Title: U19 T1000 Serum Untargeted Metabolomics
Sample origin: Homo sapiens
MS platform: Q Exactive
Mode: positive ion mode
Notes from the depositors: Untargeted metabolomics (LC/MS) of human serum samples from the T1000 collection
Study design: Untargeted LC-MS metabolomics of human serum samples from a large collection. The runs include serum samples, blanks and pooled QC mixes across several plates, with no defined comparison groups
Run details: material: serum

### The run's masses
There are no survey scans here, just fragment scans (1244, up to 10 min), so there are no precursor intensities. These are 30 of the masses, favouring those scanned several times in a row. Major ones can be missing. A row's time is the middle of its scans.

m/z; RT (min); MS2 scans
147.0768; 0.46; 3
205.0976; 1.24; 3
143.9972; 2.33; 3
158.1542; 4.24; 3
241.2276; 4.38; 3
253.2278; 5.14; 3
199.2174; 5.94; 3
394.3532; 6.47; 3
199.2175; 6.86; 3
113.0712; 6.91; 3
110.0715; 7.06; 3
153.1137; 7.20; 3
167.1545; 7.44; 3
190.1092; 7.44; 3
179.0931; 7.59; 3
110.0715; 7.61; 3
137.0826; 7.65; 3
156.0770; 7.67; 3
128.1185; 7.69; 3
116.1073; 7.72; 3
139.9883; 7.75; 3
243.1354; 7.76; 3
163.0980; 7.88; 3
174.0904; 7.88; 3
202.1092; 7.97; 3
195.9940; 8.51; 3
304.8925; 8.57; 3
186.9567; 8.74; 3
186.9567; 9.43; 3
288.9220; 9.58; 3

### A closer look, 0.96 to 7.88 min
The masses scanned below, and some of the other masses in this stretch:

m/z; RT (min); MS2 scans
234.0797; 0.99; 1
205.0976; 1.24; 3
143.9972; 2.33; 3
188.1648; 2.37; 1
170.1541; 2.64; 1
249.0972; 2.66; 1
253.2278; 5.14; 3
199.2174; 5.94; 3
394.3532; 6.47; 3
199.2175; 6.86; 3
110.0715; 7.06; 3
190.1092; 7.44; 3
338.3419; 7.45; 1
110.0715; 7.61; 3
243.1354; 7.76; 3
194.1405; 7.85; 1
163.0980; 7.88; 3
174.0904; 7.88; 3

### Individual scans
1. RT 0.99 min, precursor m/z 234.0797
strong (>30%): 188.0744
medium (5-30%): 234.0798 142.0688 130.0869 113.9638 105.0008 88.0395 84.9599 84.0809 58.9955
Ion C9H16NO4S+, likely [M+H]+ of C9H15NO4S; structure open. Confidence 0.98. Likely class: Carboxylic acids and derivatives.
Ranked candidates for C9H15NO4S [M+H]+: CC(C)CC1(C(=O)O)NC(C(=O)O)CS1 (in silico), p=16% | other, p=84%
Peaks: m/z 234.0798 precursor | m/z 188.0744 C8H14NO2S+ loss of CH2O2 | m/z 142.0688 C7H12NS+ loss of C2H4O4 | m/z 130.0869 C6H12NO2+ loss of C3H4O2S | m/z 113.9638 C3NO2S+ | m/z 105.0008 C3H5O2S+ loss of C6H11NO2 | m/z 88.0395 C3H6NO2+ loss of C6H10O2S | m/z 84.0809 C5H10N+ loss of C4H6O4S | m/z 58.9955 C2H3S+ loss of C7H13NO4

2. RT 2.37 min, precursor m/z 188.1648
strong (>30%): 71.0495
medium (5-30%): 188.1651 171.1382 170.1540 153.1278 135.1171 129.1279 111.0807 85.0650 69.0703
Composition C10H22NO2+; not identified further. Confidence 1.00.
Peaks: m/z 188.1651 precursor | m/z 171.1382 C10H19O2+ loss of NH3 | m/z 170.1540 C10H20NO+ loss of H2O | m/z 153.1278 C10H17O+ loss of H2O + NH3 | m/z 135.1171 C10H15+ loss of 2 H2O + NH3 | m/z 129.1279 C8H17O+ loss of C2H5NO | m/z 111.0807 C7H11O+ | m/z 85.0650 C5H9O+ loss of C5H13NO | m/z 71.0495 C4H7O+ loss of C6H15NO | m/z 69.0703 C5H9+ loss of C5H13NO2

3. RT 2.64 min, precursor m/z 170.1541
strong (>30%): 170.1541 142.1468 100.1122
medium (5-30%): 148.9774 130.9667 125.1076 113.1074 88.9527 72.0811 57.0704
Composition C10H20NO+; not identified further. Confidence 0.96.
Peaks: m/z 170.1541 precursor | m/z 100.1122 C6H14N+ loss of C4H6O | m/z 72.0811 C4H10N+ loss of C6H10O | m/z 57.0704 C4H9+ loss of C6H11NO

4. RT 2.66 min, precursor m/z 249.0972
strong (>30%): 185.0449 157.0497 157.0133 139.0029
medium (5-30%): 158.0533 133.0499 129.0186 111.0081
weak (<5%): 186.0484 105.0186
Ion C10H17O7+, likely [M+H]+ of C10H16O7; structure open. Confidence 1.00. Likely class: Carboxylic acids and derivatives.
Peaks: m/z 185.0449 C8H9O5+ | m/z 157.0497 C7H9O4+ loss of C3H8O3 | m/z 133.0499 C5H9O4+ loss of C5H8O3 | m/z 129.0186 C5H5O4+ loss of C5H12O3 | m/z 111.0081 C5H3O3+ | m/z 105.0186 C3H5O4+ loss of C7H12O3

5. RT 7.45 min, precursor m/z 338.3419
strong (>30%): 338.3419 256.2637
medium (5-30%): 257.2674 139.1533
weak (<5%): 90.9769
Composition C22H44NO+; not identified further. Confidence 0.98.
Ranked candidates for C22H43NO [M+H]+: N-cyclohexylhexadecanamide, CCCCCCCCCCCCCCCC(=O)NC1CCCCC1, p=37% | other, p=63%
Peaks: m/z 338.3419 precursor | m/z 256.2637 C16H34NO+ loss of C6H10

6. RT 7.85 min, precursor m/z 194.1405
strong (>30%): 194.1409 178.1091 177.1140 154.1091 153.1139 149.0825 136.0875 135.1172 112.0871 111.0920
Composition C9H16N5+; not identified further. Confidence 0.99.
Peaks: m/z 194.1409 precursor | m/z 178.1091 C8H12N5+ loss of CH4 | m/z 154.1091 C6H12N5+ loss of C3H4 | m/z 153.1139 C7H13N4+ loss of C2H3N | m/z 149.0825 C7H9N4+ loss of C2H7N | m/z 136.0875 C7H10N3+ loss of C2H6N2 | m/z 112.0871 C5H10N3+ loss of C4H6N2 | m/z 111.0920 C6H11N2+ loss of C3H5N3

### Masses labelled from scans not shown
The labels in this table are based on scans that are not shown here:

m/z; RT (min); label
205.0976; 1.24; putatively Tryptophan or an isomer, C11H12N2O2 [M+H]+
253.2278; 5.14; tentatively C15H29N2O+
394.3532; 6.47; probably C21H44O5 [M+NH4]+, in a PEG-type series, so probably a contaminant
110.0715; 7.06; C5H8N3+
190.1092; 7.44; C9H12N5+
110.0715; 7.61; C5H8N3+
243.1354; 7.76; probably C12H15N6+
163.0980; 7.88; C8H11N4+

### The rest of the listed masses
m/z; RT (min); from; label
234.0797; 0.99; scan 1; probably C9H15NO4S [M+H]+
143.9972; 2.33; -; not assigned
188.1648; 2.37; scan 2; C10H22NO2+
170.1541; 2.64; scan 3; C10H20NO+
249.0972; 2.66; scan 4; probably C10H16O7 [M+H]+
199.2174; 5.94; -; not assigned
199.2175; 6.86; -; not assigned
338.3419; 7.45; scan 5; C22H44NO+
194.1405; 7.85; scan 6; C9H16N5+
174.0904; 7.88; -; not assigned